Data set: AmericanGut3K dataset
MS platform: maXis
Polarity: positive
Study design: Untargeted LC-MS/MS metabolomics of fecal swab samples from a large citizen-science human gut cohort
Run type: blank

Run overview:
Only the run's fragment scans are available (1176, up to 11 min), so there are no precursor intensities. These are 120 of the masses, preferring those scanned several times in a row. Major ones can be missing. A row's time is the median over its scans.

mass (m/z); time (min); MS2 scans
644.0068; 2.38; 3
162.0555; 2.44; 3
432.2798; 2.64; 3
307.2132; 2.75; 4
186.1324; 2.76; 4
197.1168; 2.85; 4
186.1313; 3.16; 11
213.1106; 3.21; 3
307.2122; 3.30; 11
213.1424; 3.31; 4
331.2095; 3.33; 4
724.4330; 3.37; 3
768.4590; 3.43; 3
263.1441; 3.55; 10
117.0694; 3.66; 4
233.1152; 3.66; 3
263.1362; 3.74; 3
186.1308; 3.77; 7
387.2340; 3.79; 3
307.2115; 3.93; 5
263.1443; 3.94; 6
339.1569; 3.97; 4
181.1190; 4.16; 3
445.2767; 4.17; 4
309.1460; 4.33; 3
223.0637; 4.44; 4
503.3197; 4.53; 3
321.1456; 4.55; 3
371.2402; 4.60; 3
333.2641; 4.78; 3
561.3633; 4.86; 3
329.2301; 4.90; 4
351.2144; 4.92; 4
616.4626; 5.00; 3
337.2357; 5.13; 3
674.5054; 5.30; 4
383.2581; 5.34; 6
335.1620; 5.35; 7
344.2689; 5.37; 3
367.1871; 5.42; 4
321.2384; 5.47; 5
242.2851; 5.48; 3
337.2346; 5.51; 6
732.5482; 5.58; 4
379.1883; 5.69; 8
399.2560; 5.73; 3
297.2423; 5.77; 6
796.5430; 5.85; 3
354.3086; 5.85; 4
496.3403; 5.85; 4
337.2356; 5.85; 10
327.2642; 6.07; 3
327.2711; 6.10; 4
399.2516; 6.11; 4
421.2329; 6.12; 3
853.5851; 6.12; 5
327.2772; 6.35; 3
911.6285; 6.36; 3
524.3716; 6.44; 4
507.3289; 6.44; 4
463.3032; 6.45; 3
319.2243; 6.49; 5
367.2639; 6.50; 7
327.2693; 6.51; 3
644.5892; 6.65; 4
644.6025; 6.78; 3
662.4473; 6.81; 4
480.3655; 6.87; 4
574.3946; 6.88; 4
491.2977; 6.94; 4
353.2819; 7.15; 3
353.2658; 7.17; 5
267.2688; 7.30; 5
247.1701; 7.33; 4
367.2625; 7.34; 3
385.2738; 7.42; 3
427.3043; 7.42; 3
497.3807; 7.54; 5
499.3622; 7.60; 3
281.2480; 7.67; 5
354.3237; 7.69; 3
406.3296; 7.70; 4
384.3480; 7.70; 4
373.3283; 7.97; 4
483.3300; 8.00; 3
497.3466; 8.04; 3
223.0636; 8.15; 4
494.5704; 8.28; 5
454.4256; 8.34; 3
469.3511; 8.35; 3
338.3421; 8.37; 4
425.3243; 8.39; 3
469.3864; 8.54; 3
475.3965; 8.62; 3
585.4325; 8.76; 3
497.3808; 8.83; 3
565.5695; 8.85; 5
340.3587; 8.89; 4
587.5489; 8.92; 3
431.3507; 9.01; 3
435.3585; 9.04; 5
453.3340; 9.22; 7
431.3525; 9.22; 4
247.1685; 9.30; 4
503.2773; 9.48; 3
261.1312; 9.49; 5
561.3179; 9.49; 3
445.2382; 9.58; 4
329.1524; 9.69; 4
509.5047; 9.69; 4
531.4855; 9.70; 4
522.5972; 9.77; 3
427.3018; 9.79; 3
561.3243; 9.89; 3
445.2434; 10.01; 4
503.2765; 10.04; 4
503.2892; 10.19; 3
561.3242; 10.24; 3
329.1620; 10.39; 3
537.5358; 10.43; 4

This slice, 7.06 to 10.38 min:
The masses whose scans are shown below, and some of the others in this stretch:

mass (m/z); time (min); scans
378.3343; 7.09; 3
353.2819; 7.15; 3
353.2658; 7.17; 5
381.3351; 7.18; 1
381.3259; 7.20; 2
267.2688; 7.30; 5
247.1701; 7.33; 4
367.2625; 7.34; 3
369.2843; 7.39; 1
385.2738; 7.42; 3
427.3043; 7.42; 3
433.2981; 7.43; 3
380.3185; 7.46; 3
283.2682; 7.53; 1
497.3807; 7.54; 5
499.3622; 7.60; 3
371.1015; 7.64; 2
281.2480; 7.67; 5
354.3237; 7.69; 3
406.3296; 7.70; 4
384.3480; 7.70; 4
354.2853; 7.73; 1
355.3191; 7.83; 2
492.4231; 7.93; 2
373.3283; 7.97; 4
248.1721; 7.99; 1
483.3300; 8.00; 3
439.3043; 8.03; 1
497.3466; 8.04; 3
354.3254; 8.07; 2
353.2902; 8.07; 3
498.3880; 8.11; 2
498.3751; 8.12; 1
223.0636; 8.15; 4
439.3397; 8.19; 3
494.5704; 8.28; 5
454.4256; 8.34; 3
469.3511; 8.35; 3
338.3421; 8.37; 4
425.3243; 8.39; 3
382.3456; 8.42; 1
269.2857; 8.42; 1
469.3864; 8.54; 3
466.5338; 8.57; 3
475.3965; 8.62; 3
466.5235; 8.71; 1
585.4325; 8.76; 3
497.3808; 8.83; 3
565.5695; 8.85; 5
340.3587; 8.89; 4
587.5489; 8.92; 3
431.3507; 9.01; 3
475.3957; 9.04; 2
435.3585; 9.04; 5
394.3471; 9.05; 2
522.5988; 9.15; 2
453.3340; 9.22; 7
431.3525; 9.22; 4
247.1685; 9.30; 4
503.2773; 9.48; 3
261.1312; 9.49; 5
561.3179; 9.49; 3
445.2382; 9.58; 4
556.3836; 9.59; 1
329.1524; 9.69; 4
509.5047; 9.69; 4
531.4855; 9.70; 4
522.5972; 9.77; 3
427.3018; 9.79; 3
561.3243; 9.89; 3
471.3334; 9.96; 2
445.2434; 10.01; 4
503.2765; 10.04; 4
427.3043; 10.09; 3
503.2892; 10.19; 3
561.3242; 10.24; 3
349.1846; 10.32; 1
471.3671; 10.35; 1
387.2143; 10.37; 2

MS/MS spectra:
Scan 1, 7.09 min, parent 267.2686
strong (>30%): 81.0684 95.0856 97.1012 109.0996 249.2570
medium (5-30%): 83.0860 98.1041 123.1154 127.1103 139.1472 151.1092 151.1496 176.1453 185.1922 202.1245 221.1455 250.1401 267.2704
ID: The ion is C18H35O+. This scan alone may not settle the call.
Annotated peaks:
83.0860: C6H11+ (loss of C12H24O)
95.0856: C7H11+ (loss of C11H24O)
97.1012: C7H13+ (loss of C11H22O)
139.1472: C10H19+ (loss of C8H16O)
249.2570: C18H33+ (loss of H2O)
267.2704: precursor

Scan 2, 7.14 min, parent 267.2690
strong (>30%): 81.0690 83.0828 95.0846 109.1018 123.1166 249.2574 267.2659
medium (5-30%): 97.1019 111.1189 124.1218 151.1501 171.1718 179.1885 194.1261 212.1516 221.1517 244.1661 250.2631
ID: The ion is C18H35O+. This scan alone may not settle the call.

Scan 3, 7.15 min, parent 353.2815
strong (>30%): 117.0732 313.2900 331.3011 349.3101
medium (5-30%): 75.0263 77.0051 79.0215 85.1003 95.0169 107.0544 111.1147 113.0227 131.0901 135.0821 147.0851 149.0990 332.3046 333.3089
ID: Fragments with one fitting formula: 113.0227 C5H5O3+, 85.1003 C6H13+.

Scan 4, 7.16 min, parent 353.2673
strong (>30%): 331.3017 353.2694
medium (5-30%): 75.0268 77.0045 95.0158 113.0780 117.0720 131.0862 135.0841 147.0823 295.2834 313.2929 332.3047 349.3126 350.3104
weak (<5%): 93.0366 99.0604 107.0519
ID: The ion is C19H38NaO4+. Another ion of the same compound would help confirm this. Some main peaks are unassigned, so the spectrum may be mixed.

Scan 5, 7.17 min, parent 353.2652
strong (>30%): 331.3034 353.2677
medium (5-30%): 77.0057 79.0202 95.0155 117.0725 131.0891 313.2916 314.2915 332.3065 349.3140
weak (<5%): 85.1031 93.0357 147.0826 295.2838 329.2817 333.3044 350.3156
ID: The ion is C19H38NaO4+. Another ion of the same compound would help confirm this. Some main peaks are unassigned, so the spectrum may be mixed.

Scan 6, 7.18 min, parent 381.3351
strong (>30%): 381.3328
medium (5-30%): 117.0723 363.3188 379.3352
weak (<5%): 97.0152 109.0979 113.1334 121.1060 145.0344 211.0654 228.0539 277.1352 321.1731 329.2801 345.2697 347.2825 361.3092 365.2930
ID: Not annotated.

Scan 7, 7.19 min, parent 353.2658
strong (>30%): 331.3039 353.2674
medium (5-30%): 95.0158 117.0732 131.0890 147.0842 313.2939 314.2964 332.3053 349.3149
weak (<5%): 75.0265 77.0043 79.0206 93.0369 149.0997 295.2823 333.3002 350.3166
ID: The ion is C19H38NaO4+. Another ion of the same compound would help confirm this. Some main peaks are unassigned, so the spectrum may be mixed.

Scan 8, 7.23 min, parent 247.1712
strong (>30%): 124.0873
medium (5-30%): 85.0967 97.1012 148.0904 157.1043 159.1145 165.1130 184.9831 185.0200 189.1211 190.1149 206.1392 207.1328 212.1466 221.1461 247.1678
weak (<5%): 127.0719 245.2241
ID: Possibly a dimer of the ion at 124.0873. Ranked ion formulas (unconfirmed): C13H27O2S+ 0.19. Fragments with one fitting formula: 97.1012 C7H13+.

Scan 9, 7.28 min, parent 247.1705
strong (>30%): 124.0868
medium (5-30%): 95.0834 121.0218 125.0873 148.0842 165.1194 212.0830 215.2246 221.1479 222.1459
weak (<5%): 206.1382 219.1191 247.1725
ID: Tentative composition C16H23O2+. This scan alone may not settle the call.

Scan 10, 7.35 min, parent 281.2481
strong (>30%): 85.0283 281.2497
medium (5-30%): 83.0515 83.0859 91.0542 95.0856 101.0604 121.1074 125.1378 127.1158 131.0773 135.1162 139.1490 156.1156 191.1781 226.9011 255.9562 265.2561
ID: Ranked ion formulas (unconfirmed): C18H33O2+ 0.45. Fragments with one fitting formula: 135.1162 C10H15+, 101.0604 C5H9O2+, 95.0856 C7H11+, 85.0283 C4H5O2+, 83.0859 C6H11+.

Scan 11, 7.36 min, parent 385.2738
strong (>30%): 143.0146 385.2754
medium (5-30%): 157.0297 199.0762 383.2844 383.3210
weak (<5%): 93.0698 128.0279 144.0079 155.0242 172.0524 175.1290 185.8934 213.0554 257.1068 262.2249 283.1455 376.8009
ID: Tentative composition C25H37O3+.

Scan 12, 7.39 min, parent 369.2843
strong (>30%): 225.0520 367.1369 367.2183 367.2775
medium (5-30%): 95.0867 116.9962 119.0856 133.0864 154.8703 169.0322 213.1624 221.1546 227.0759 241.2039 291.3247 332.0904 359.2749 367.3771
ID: Fragments with one fitting formula: 133.0864 C6H13O3+, 119.0856 C9H11+. Often a marker: 133.0864 (polyethylene glycol unit); isomers are possible.

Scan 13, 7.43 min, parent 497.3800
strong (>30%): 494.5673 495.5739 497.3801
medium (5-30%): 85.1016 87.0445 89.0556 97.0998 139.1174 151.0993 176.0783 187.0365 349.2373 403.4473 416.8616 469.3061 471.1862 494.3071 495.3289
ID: Fragments with one fitting formula: 87.0445 C4H7O2+, 85.1016 C6H13+.

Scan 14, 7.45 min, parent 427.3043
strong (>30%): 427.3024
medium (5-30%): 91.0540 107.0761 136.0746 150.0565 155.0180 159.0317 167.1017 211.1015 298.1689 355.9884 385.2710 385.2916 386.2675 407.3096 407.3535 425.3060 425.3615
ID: Neutral losses: C2H2O to 385.2916. Fragments with one fitting formula: 91.0540 C7H7+. Often a marker: 91.0540 (benzyl or tropylium); isomers are possible.

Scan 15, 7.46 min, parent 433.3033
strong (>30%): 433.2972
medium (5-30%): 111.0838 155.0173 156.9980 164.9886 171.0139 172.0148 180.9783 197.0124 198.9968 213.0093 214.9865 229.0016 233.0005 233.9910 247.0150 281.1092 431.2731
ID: Unassigned.

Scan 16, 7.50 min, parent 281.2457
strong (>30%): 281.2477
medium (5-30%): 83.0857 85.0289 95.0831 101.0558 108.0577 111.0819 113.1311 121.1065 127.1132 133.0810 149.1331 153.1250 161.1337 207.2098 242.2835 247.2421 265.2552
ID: Tentative composition C18H33O2+. This scan alone may not settle the call.

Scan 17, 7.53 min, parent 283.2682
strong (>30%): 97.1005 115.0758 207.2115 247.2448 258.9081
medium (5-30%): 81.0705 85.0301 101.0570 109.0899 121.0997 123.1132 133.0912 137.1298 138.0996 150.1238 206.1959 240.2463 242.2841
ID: Fragments with one fitting formula: 81.0705 C6H9+.

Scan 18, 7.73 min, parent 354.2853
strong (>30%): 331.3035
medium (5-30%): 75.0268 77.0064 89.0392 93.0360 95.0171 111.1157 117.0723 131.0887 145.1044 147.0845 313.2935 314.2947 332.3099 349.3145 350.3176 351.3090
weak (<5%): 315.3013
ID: Fragments with one fitting formula: 111.1157 C8H15+, 89.0392 C7H5+.

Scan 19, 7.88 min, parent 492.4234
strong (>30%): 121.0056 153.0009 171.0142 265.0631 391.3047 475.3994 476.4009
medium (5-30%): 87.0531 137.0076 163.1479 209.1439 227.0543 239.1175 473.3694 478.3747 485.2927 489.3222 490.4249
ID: Fragments with one fitting formula: 163.1479 C12H19+.

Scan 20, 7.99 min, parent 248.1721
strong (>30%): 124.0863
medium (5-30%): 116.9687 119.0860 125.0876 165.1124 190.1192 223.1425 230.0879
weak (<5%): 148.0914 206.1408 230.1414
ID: Fragments with one fitting formula: 124.0863 C6H10N3+.

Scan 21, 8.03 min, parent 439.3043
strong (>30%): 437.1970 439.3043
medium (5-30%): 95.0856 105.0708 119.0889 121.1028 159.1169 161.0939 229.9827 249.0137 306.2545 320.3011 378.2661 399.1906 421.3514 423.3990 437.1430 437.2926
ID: Fragments with one fitting formula: 159.1169 C12H15+, 95.0856 C7H11+.

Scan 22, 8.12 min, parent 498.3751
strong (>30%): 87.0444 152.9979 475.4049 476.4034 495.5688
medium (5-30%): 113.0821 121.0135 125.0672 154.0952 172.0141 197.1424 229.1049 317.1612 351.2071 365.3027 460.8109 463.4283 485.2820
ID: Fragments with one fitting formula: 87.0444 C4H7O2+.

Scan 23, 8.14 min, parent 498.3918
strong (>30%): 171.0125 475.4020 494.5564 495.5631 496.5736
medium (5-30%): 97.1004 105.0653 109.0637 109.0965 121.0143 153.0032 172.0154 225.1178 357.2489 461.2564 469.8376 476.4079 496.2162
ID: Fragments with one fitting formula: 105.0653 C3H9N2O2+, 97.1004 C7H13+.

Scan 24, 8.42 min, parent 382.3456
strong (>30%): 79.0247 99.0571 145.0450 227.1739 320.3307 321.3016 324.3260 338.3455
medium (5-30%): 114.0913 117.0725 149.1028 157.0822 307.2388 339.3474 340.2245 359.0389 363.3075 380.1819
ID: Tentative composition C25H45NNa+. Another ion of the same compound would help confirm this.

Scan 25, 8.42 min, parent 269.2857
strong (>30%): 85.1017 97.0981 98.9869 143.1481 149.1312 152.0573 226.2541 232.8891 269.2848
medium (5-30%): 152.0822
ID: Tentative composition C18H37O+. This scan alone may not settle the call.

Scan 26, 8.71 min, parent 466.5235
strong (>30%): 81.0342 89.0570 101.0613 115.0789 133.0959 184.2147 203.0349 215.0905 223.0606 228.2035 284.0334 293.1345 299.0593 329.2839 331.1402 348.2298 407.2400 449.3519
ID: Fragments with one fitting formula: 133.0959 C5H13N2O2+, 81.0342 C5H5O+.

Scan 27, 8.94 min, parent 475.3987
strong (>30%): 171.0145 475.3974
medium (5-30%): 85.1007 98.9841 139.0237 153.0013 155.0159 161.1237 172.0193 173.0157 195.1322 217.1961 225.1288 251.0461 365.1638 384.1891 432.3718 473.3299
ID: Fragments with one fitting formula: 85.1007 C6H13+.

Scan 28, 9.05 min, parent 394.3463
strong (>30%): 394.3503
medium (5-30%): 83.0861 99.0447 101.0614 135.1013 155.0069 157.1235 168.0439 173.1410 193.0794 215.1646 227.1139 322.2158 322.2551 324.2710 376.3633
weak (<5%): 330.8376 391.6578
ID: Fragments with one fitting formula: 135.1013 C6H15O3+, 99.0447 C5H7O2+, 83.0861 C6H11+.

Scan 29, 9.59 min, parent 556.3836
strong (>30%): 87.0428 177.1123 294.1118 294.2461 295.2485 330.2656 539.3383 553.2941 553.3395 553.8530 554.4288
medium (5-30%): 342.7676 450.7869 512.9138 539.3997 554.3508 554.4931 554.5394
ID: Fragments with one fitting formula: 87.0428 C4H7O2+.

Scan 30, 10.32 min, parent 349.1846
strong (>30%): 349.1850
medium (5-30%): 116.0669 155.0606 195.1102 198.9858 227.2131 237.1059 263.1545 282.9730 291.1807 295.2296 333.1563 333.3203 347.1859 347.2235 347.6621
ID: Tentative composition C18H23F2N4O+. This scan alone may not settle the call.

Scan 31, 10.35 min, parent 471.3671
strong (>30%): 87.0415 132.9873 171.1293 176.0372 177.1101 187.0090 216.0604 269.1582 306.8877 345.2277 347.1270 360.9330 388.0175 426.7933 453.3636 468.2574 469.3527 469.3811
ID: Tentative composition C27H51O6+.

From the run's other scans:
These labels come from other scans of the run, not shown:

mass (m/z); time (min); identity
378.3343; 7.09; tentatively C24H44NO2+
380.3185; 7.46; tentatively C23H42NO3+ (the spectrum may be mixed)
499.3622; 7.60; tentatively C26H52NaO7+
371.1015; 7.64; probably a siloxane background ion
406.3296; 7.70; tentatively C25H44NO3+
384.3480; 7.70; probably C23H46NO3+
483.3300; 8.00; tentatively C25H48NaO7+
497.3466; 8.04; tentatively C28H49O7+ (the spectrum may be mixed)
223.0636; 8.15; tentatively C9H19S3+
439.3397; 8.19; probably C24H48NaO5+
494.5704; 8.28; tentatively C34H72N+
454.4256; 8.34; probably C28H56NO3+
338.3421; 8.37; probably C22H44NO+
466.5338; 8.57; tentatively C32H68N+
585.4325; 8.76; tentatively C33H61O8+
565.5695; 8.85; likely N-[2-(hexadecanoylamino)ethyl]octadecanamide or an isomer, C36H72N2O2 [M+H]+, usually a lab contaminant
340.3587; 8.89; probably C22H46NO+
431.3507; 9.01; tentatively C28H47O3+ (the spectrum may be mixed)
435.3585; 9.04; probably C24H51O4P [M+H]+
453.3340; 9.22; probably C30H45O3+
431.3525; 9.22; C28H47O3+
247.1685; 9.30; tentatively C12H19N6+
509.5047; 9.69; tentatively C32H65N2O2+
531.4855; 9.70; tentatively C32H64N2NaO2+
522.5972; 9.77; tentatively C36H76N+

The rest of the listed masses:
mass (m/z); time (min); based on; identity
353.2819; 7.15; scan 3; unlabelled
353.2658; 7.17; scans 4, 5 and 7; probably C19H38NaO4+ (the spectrum may be mixed)
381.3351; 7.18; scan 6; unlabelled
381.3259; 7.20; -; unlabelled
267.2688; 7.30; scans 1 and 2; probably C18H35O+
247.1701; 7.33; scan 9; tentatively C16H23O2+
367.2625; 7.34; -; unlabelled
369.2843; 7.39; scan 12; unlabelled
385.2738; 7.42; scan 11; tentatively C25H37O3+
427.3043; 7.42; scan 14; unlabelled
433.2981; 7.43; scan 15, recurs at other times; unlabelled (perhaps background, or a peak's tail)
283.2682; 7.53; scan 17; unlabelled
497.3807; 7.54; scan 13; unlabelled
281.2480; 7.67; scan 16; tentatively C18H33O2+
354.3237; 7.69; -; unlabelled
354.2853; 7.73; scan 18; unlabelled
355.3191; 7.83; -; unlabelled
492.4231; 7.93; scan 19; unlabelled
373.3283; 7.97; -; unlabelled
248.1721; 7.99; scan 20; unlabelled
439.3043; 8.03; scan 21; unlabelled
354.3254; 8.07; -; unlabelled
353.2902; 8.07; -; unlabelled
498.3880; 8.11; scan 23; unlabelled
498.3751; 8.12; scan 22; unlabelled
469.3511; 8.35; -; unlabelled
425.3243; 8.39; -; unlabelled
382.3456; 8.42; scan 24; tentatively C25H45NNa+
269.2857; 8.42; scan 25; tentatively C18H37O+
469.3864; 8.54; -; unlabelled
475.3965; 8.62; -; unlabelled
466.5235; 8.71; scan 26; unlabelled
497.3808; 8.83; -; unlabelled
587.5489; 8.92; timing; probably [M+Na]+ of the molecule that gives 565.5695 (likely N-[2-(hexadecanoylamino)ethyl]octadecanamide or an isomer), usually a lab contaminant
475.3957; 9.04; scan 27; unlabelled
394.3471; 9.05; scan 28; unlabelled
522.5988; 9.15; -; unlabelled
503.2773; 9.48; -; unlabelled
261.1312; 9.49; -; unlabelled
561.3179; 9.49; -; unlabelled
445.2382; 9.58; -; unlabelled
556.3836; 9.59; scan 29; unlabelled
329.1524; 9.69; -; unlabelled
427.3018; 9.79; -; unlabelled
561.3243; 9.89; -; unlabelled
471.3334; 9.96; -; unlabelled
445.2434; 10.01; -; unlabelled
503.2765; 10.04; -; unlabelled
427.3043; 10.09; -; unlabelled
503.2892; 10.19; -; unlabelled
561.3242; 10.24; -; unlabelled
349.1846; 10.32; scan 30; tentatively C18H23F2N4O+
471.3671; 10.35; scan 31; tentatively C27H51O6+
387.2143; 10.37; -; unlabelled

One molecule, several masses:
- At 8.85 min, 2 masses probably come from one molecule, likely N-[2-(hexadecanoylamino)ethyl]octadecanamide or an isomer (C36H72N2O2), usually a lab contaminant: 565.5695 [M+H]+ and 587.5489 [M+Na]+.